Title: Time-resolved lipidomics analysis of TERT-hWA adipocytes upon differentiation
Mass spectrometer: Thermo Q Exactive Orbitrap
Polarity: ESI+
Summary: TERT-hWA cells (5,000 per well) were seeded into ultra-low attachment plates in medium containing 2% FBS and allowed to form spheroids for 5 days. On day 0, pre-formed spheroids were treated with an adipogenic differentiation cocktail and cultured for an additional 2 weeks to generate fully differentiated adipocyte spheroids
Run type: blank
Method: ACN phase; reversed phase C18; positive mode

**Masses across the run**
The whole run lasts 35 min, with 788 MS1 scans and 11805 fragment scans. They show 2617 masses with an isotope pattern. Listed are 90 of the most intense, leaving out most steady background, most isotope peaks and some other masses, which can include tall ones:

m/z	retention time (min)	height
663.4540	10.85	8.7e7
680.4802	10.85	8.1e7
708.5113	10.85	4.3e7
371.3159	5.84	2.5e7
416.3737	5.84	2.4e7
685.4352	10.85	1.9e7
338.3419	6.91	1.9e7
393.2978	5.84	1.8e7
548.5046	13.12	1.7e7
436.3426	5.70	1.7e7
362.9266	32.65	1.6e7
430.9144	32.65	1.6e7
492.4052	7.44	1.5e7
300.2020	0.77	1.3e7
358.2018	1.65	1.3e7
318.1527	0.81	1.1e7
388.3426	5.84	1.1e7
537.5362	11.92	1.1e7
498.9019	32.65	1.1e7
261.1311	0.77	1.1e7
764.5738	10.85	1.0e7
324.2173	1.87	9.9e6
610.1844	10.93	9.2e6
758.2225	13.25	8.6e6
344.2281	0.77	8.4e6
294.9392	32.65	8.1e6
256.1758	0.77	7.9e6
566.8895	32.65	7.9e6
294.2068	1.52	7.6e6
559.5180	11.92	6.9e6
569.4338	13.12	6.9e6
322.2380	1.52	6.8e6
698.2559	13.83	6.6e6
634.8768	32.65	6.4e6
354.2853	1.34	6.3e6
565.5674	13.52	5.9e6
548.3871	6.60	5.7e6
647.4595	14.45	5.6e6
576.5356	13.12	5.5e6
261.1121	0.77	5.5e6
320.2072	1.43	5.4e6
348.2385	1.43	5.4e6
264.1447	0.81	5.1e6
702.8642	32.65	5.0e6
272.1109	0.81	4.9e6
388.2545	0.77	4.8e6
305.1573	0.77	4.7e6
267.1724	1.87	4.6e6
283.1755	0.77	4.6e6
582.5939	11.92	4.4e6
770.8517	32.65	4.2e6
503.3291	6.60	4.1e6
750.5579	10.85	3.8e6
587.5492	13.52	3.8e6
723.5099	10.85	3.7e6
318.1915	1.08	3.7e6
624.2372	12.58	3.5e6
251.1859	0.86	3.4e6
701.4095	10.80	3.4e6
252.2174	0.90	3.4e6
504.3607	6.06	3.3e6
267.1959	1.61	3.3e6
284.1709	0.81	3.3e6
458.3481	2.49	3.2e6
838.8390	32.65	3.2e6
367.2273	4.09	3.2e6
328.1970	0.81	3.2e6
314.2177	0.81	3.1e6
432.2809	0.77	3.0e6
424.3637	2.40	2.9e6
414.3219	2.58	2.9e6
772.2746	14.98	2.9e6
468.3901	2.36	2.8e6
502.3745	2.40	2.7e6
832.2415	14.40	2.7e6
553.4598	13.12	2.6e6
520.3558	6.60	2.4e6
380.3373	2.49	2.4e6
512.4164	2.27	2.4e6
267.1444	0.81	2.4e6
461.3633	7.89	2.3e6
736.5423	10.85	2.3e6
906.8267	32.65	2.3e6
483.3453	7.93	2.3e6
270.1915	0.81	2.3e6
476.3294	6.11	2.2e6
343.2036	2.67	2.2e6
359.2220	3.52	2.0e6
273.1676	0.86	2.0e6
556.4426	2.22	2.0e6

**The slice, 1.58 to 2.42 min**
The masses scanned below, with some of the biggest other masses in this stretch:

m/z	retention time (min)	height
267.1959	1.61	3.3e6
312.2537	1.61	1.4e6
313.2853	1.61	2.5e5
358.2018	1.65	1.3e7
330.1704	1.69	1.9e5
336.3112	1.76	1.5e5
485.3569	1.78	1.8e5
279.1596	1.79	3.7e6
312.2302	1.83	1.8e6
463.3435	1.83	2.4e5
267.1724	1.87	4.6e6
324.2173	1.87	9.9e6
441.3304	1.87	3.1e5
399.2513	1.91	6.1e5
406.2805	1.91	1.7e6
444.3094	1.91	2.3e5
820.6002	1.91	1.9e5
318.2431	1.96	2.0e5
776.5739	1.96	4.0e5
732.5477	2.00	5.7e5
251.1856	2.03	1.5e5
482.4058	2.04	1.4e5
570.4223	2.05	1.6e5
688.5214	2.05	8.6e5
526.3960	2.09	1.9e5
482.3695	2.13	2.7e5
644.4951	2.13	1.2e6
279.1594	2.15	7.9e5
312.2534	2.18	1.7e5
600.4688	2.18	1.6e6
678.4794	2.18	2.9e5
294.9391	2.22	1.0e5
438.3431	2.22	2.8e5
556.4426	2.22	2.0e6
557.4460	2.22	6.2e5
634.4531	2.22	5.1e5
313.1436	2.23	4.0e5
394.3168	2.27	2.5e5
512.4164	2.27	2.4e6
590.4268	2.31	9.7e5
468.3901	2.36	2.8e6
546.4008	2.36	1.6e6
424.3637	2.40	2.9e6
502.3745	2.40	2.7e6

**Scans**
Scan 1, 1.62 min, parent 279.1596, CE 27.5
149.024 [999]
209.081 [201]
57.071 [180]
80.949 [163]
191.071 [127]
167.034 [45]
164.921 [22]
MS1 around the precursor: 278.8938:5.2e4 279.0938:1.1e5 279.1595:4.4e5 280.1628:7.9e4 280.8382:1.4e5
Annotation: Ion C16H23O4+, likely [M+H]+ of C16H22O4; structure open.
Candidates for C16H22O4 [M+H]+, with the chance of each:
2-O-pentan-2-yl 1-O-propyl benzene-1,2-dicarboxylate, CCCOC(=O)c1ccccc1C(=O)OC(C)CCC 0.06
Dibutyl phthalate, CCCCOC(=O)c1ccccc1C(=O)OCCCC 0.04
Diisobutyl phthalate, CC(C)COC(=O)c1ccccc1C(=O)OCC(C)C 0.03
none of these 0.87
Peaks:
57.071 C4H9+
149.024 C8H5O3+
167.034 C8H7O4+
191.071 C11H11O3+ (C5H12O lost)
209.081 C11H13O4+ (C5H10 lost)

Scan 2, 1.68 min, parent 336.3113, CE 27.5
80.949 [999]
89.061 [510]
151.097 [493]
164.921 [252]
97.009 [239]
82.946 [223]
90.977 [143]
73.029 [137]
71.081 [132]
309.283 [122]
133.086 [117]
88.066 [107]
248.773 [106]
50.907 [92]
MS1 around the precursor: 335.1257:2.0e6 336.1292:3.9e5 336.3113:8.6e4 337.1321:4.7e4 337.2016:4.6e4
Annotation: Composition C18H42NO4+; not identified further. The spectrum may be mixed.

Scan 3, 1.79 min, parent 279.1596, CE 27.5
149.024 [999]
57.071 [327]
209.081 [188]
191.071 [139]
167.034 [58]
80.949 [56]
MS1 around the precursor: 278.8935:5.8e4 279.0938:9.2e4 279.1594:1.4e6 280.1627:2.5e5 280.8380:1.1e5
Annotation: Ion C16H23O4+, likely [M+H]+ of C16H22O4; structure open.
Candidates for C16H22O4 [M+H]+, with the chance of each:
2-O-pentan-2-yl 1-O-propyl benzene-1,2-dicarboxylate, CCCOC(=O)c1ccccc1C(=O)OC(C)CCC 0.06
Dibutyl phthalate, CCCCOC(=O)c1ccccc1C(=O)OCCCC 0.04
Diisobutyl phthalate, CC(C)COC(=O)c1ccccc1C(=O)OCC(C)C 0.03
none of these 0.87
Peaks:
57.071 C4H9+
149.024 C8H5O3+
167.034 C8H7O4+
191.071 C11H11O3+ (C5H12O lost)
209.081 C11H13O4+ (C5H10 lost)

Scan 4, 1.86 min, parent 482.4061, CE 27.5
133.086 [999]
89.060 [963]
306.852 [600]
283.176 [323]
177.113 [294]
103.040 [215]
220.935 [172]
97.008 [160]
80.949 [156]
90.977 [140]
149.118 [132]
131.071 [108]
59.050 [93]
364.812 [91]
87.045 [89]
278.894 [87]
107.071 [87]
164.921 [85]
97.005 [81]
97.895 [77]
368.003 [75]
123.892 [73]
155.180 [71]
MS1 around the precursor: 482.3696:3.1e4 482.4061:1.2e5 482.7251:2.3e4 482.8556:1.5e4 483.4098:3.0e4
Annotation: Ion C25H56NO7+, likely [M+NH4]+ of C25H52O7; structure open. Class: Organooxygen compounds.
Candidates for C25H52O7 [M+NH4]+, with the chance of each:
CCCCCCCCCCCCCOCCOCCOCCOCCOCCOCCO 0.29
CC(C)CCCCCCCCCCOCCOCCOCCOCCOCCOCCO 0.04
CCCCCCCCCCCC(C)OCCOCCOCCOCCOCCOCCO (in silico) 0.04
none of these 0.63
Peaks:
59.050 C3H7O+
87.045 C4H7O2+
103.040 C4H7O3+
107.071 C4H11O3+
131.071 C6H11O3+
149.118 C7H17O3+
155.180 C11H23+
283.176 C12H27O7+

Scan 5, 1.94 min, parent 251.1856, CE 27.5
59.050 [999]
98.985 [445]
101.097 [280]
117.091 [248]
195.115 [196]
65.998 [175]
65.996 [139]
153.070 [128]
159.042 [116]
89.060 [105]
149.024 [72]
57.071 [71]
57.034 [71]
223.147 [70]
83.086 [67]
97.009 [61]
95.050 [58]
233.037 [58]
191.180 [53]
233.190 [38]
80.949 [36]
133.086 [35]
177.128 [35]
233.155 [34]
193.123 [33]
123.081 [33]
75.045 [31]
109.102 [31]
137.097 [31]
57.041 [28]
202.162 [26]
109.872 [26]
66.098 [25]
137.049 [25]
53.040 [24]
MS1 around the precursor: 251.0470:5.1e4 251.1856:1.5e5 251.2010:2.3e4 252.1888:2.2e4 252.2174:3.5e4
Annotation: Ion C12H27O5+, likely [M+H]+ of C12H26O5; structure open.
Candidates for C12H26O5 [M+H]+, with the chance of each:
Tetrapropylene glycol, CC(O)COC(C)COC(C)COC(C)CO 0.31
1-[2-[2-(2-hydroxypropoxy)propoxy]propoxy]propan-2-ol, CC(O)COCC(C)OCC(C)OCC(C)O 0.06
3-[3-[3-(3-hydroxypropoxy)propoxy]propoxy]propan-1-ol, OCCCOCCCOCCCOCCCO 0.05
CC(O)COC(C)COCC(C)OCC(C)O 0.03
none of these 0.55
Peaks:
57.034 C3H5O+
57.071 C4H9+
59.050 C3H7O+
83.086 C6H11+
89.060 C4H9O2+
95.050 C6H7O+
101.097 C6H13O+
117.091 C6H13O2+

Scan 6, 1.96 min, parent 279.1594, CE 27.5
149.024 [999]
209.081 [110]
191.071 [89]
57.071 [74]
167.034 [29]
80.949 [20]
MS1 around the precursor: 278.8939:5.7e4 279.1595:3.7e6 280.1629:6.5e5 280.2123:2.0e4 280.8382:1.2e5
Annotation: Ion C16H23O4+, likely [M+H]+ of C16H22O4; structure open. Class: Benzene and substituted derivatives.
Candidates for C16H22O4 [M+H]+, with the chance of each:
2-O-pentan-2-yl 1-O-propyl benzene-1,2-dicarboxylate, CCCOC(=O)c1ccccc1C(=O)OC(C)CCC 0.06
Dibutyl phthalate, CCCCOC(=O)c1ccccc1C(=O)OCCCC 0.04
Diisobutyl phthalate, CC(C)COC(=O)c1ccccc1C(=O)OCC(C)C 0.03
none of these 0.87
Peaks:
57.071 C4H9+
149.024 C8H5O3+
191.071 C11H11O3+ (C5H12O lost)
209.081 C11H13O4+ (C5H10 lost)

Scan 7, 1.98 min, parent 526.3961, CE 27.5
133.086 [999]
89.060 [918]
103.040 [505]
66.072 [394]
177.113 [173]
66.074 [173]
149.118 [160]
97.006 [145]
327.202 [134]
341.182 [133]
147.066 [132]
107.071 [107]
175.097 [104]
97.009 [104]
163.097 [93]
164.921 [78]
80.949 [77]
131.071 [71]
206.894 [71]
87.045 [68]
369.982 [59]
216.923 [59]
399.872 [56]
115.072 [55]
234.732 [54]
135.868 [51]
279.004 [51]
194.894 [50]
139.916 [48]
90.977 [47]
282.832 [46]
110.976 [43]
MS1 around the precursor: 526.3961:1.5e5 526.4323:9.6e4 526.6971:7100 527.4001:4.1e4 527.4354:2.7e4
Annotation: Ion C26H56NO9+, likely [M+NH4]+ of C26H52O9; structure open.
Candidates for C26H52O9 [M+NH4]+, with the chance of each:
CCCCCCCCCCCCOCCOCCOCCOCCOCCOCCOCC(=O)O 0.17
CCCCCCCCOCCOCCOCCOCCOCCOCCOCC(=O)OC(C)(C)C 0.06
CCCCCCCCCCCCOC(=O)COCCOCCOCCOCCOCCOCCO (in silico) 0.04
none of these 0.73
Peaks:
87.045 C4H7O2+
89.060 C4H9O2+
103.040 C4H7O3+
107.071 C4H11O3+
131.071 C6H11O3+
133.086 C6H13O3+
147.066 C6H11O4+
149.118 C7H17O3+
163.097 C7H15O4+
175.097 C8H15O4+
177.113 C8H17O4+
327.202 C14H31O8+
341.182 C14H29O9+

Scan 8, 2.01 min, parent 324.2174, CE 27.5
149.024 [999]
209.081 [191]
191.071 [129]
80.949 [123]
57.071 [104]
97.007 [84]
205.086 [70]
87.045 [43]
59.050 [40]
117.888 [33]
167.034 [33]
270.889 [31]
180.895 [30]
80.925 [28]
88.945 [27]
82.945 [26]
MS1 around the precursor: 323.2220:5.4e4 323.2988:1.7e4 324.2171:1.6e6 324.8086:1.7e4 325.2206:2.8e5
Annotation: Ion C18H30NO4+, likely [M+NH4]+ of C18H26O4; structure open. Class: Benzene and substituted derivatives.
Peaks:
57.071 C4H9+
59.050 C3H7O+
87.045 C4H7O2+
149.024 C8H5O3+
209.081 C11H13O4+

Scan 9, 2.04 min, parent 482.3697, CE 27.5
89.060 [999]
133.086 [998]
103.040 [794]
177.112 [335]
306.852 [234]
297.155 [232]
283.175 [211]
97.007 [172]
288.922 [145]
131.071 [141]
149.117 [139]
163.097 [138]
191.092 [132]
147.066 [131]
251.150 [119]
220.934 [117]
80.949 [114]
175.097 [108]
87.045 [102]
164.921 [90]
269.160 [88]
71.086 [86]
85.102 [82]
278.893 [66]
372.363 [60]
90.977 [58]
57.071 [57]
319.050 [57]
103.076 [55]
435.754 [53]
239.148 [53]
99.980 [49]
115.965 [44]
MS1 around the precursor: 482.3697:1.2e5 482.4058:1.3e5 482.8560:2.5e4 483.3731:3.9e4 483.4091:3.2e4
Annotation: Ion C24H52NO8+, likely [M+NH4]+ of C24H48O8; structure open. Class: Carboxylic acids and derivatives.
Candidates for C24H48O8 [M+NH4]+, with the chance of each:
3,6,9,12,15,18-Hexaoxatriacontanoic acid, CCCCCCCCCCCCOCCOCCOCCOCCOCCOCC(=O)O 0.16
CCCCCCCCCCCCOC(=O)COCCOCCOCCOCCOCCO (in silico) 0.08
none of these 0.76
Peaks:
57.071 C4H9+
71.086 C5H11+
85.102 C6H13+
87.045 C4H7O2+
89.060 C4H9O2+
103.040 C4H7O3+
103.076 C5H11O2+
131.071 C6H11O3+
133.086 C6H13O3+
147.066 C6H11O4+
149.117 C7H17O3+
163.097 C7H15O4+
175.097 C8H15O4+
177.112 C8H17O4+
191.092 C8H15O5+
251.150 C11H23O6+
269.160 C11H25O7+
283.175 C12H27O7+
297.155 C12H25O8+

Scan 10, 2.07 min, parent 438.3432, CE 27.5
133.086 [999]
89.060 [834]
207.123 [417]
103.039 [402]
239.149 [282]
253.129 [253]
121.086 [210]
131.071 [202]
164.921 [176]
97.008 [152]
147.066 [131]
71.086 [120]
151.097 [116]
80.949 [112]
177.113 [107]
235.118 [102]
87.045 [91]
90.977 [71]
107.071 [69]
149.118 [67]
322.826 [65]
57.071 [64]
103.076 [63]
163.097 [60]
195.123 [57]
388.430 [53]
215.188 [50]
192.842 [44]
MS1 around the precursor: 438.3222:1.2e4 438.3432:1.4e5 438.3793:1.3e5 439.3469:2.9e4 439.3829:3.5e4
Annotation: Ion C22H48NO7+, likely [M+NH4]+ of C22H44O7; structure open. Class: Carboxylic acids and derivatives.
Candidates for C22H44O7 [M+NH4]+, with the chance of each:
3,6,9,12,15-Pentaoxaheptacosanoicacid, CCCCCCCCCCCCOCCOCCOCCOCCOCC(=O)O 0.15
CCCCCCCCCCCCOC(=O)COCCOCCOCCOCCO (in silico) 0.04
none of these 0.81
Peaks:
57.071 C4H9+
71.086 C5H11+
87.045 C4H7O2+
89.060 C4H9O2+
103.039 C4H7O3+
103.076 C5H11O2+
107.071 C4H11O3+
121.086 C5H13O3+
131.071 C6H11O3+
133.086 C6H13O3+
147.066 C6H11O4+
149.118 C7H17O3+
151.097 C6H15O4+
163.097 C7H15O4+
177.113 C8H17O4+
195.123 C8H19O5+
207.123 C9H19O5+
235.118 C10H19O6+
239.149 C10H23O6+
253.129 C10H21O7+

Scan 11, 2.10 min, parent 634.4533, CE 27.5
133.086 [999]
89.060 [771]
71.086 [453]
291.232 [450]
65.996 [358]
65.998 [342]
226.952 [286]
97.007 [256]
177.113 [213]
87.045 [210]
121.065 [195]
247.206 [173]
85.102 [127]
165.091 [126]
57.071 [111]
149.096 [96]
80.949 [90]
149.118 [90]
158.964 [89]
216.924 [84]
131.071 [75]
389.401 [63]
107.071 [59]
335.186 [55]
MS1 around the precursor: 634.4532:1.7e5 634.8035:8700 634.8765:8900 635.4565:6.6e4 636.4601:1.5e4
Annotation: Composition C33H64NO10+; not identified further.
Peaks:
57.071 C4H9+
71.086 C5H11+
85.102 C6H13+
87.045 C4H7O2+
89.060 C4H9O2+
107.071 C4H11O3+
121.065 C8H9O+
131.071 C6H11O3+
133.086 C6H13O3+
149.096 C10H13O+
149.118 C7H17O3+
165.091 C10H13O2+
177.113 C8H17O4+
247.206 C17H27O+
291.232 C19H31O2+
335.186 C19H27O5+

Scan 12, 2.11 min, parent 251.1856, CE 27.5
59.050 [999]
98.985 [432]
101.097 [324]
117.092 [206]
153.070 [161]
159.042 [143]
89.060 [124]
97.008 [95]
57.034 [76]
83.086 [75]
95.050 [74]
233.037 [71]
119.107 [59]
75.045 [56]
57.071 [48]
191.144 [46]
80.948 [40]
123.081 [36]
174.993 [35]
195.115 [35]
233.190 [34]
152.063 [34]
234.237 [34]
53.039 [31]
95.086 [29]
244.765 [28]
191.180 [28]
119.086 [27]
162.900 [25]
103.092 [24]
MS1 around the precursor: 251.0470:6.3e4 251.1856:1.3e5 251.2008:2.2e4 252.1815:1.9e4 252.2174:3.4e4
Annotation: Ion C12H27O5+, likely [M+H]+ of C12H26O5; structure open. Class: Organooxygen compounds.
Candidates for C12H26O5 [M+H]+, with the chance of each:
Tetrapropylene glycol, CC(O)COC(C)COC(C)COC(C)CO 0.31
1-[2-[2-(2-hydroxypropoxy)propoxy]propoxy]propan-2-ol, CC(O)COCC(C)OCC(C)OCC(C)O 0.06
3-[3-[3-(3-hydroxypropoxy)propoxy]propoxy]propan-1-ol, OCCCOCCCOCCCOCCCO 0.05
CC(O)COC(C)COCC(C)OCC(C)O 0.03
none of these 0.55
Peaks:
57.034 C3H5O+
57.071 C4H9+
59.050 C3H7O+
75.045 C3H7O2+
83.086 C6H11+
89.060 C4H9O2+
95.050 C6H7O+
101.097 C6H13O+
117.092 C6H13O2+
119.107 C6H15O2+

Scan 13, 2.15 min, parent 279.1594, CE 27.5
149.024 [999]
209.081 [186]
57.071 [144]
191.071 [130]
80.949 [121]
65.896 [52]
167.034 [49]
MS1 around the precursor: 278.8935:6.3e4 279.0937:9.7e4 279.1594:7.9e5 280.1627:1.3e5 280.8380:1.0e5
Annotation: Ion C16H23O4+, likely [M+H]+ of C16H22O4; structure open. Class: Benzene and substituted derivatives.
Candidates for C16H22O4 [M+H]+, with the chance of each:
2-O-pentan-2-yl 1-O-propyl benzene-1,2-dicarboxylate, CCCOC(=O)c1ccccc1C(=O)OC(C)CCC 0.06
Dibutyl phthalate, CCCCOC(=O)c1ccccc1C(=O)OCCCC 0.04
Diisobutyl phthalate, CC(C)COC(=O)c1ccccc1C(=O)OCC(C)C 0.03
none of these 0.87
Peaks:
57.071 C4H9+
149.024 C8H5O3+
167.034 C8H7O4+
191.071 C11H11O3+ (C5H12O lost)
209.081 C11H13O4+ (C5H10 lost)

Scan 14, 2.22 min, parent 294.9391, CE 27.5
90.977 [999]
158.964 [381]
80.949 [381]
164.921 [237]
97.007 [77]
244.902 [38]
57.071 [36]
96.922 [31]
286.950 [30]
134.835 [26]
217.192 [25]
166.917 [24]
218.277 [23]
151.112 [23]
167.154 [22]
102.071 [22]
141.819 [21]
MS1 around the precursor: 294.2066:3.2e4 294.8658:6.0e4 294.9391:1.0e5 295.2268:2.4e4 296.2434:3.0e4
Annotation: Reads as salt cluster ion. The spectrum may be mixed.

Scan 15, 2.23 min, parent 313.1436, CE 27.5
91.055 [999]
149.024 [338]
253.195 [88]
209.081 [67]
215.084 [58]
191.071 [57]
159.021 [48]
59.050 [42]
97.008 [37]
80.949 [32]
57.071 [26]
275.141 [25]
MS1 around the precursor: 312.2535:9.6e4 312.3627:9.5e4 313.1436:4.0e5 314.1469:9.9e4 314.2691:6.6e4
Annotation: Likely Benzyl butyl phthalate, CCCCOC(=O)c1ccccc1C(=O)OCc1ccccc1 or a close isomer (C19H20O4, [M+H]+). Class: Benzene and substituted derivatives.
Peaks:
59.050 C3H7O+
91.055 C7H7+
149.024 C8H5O3+
191.071 C11H11O3+
209.081 C11H13O4+

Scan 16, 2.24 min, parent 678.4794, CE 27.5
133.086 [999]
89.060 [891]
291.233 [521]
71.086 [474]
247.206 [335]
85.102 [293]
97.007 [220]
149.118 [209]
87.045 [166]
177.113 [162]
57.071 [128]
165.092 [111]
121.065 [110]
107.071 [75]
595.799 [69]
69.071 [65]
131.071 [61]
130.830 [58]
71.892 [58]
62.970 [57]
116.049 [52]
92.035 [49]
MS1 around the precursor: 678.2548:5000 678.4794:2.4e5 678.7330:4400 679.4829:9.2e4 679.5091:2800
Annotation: Ion C35H68NO11+, likely [M+NH4]+ of C35H64O11; structure open.
Candidates for C35H64O11 [M+NH4]+, with the chance of each:
CCCCCCCCCc1ccc(OCCOCCOCCOCCOCCOCCOCCOCCOCCOCCO)cc1 0.29
CCCCCCC(C)(C)c1ccc(OCCOCCOCCOCCOCCOCCOCCOCCOCCOCCO)cc1 0.14
CC(C)C(C)CC(C)(C)c1ccc(OCCOCCOCCOCCOCCOCCOCCOCCOCCOCCO)cc1 0.06
CC(C)CCCCCCc1ccc(OCCOCCOCCOCCOCCOCCOCCOCCOCCOCCO)cc1 0.03
none of these 0.48
Peaks:
57.071 C4H9+
69.071 C5H9+
71.086 C5H11+
85.102 C6H13+
87.045 C4H7O2+
89.060 C4H9O2+
107.071 C4H11O3+
121.065 C8H9O+
131.071 C6H11O3+
133.086 C6H13O3+
149.118 C7H17O3+
165.092 C10H13O2+
177.113 C8H17O4+
247.206 C17H27O+
291.233 C19H31O2+

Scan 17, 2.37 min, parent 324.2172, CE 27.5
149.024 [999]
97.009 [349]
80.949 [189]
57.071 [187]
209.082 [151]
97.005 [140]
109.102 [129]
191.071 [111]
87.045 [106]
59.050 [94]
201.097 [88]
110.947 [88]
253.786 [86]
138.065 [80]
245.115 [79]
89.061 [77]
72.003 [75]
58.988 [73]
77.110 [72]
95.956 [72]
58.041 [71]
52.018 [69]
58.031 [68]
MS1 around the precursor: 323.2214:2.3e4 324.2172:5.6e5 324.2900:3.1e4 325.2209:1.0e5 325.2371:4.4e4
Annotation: Composition C18H30NO4+; not identified further. This scan alone may not settle the call.
Candidates for C18H26O4 [M+NH4]+, with the chance of each:
2-O-heptyl 1-O-propyl benzene-1,2-dicarboxylate, CCCCCCCOC(=O)c1ccccc1C(=O)OCCC 0.13
CCCOC(=O)c1ccccc1C(=O)OC(C(C)C)C(C)C 0.05
4-O-heptyl 1-O-propyl benzene-1,4-dicarboxylate, CCCCCCCOC(=O)c1ccc(C(=O)OCCC)cc1 0.04
none of these 0.78
Peaks:
57.071 C4H9+
59.050 C3H7O+
87.045 C4H7O2+
109.102 C8H13+
149.024 C8H5O3+
209.082 C11H13O4+

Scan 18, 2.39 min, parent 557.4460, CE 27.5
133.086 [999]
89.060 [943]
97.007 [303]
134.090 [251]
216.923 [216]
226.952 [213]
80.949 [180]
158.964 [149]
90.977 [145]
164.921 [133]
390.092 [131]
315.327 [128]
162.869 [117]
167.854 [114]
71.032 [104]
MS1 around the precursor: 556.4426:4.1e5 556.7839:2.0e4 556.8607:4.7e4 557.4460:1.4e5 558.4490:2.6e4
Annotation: [M+NH4]+ of C28H58O9; a weak lead is Octaethylene glycol monododecyl ether, CCCCCCCCCCCCOCCOCCOCCOCCOCCOCCOCCOCCO or something close to it. What was isolated is the M+1 isotope of that ion.

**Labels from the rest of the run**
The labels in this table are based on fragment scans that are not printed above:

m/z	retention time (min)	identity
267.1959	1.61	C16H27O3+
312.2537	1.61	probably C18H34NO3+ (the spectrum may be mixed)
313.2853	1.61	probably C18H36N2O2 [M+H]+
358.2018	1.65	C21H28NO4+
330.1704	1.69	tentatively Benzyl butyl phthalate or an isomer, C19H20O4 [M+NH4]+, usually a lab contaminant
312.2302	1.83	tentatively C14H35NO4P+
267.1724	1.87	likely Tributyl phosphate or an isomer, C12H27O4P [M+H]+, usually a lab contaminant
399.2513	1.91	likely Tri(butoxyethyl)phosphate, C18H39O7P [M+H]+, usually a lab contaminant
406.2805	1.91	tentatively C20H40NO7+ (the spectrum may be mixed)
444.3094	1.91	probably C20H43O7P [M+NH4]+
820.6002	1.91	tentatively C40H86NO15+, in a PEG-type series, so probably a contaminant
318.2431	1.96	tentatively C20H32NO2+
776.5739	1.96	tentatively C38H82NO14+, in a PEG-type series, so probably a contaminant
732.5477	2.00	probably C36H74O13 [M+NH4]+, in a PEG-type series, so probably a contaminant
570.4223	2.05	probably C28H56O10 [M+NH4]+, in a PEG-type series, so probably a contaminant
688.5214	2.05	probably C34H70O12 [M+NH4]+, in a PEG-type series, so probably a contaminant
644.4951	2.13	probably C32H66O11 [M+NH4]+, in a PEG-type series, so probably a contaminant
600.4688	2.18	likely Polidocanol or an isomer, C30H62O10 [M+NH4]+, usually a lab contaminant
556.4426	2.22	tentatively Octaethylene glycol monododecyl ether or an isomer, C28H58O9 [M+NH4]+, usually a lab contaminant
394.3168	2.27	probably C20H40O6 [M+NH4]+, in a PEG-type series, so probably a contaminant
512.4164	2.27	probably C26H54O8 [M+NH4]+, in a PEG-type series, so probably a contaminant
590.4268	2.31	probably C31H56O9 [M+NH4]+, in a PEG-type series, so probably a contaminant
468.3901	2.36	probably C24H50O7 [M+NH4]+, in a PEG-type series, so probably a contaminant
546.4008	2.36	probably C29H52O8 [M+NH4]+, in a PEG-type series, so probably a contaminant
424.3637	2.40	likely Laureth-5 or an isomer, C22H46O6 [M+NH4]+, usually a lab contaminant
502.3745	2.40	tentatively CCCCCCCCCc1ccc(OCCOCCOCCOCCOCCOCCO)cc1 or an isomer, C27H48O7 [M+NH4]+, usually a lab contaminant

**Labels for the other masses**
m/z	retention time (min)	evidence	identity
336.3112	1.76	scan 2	probably C18H42NO4+ (the spectrum may be mixed)
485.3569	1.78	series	likely an ethoxylated polymer, in a series with steps of C2H4O
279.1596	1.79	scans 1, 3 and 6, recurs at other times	probably C16H22O4 [M+H]+ (perhaps background, or a peak's tail)
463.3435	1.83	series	likely an ethoxylated polymer, in a series with steps of C2H4O
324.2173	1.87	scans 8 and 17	probably C18H26O4 [M+NH4]+
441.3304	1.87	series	likely an ethoxylated polymer, in a series with steps of C2H4O
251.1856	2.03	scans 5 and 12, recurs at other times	probably C12H26O5 [M+H]+ (perhaps background, or a peak's tail)
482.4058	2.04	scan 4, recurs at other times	probably C25H52O7 [M+NH4]+ (perhaps background, or a peak's tail)
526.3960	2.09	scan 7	probably C26H52O9 [M+NH4]+, in a PEG-type series, so probably a contaminant
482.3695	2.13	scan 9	probably C24H48O8 [M+NH4]+, in a PEG-type series, so probably a contaminant
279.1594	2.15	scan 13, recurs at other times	probably C16H22O4 [M+H]+ (perhaps background, or a peak's tail)
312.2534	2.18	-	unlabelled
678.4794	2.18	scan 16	probably C35H64O11 [M+NH4]+, in a PEG-type series, so probably a contaminant
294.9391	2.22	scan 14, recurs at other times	probably a salt cluster ion (perhaps background, or a peak's tail)
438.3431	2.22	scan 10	probably C22H44O7 [M+NH4]+, in a PEG-type series, so probably a contaminant
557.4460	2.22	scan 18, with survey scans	probably an isotope peak of 556.4426
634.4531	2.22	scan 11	C33H64NO10+, in a PEG-type series, so probably a contaminant
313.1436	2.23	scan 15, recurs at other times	likely Benzyl butyl phthalate or an isomer, C19H20O4 [M+H]+, usually a lab contaminant (perhaps background, or a peak's tail)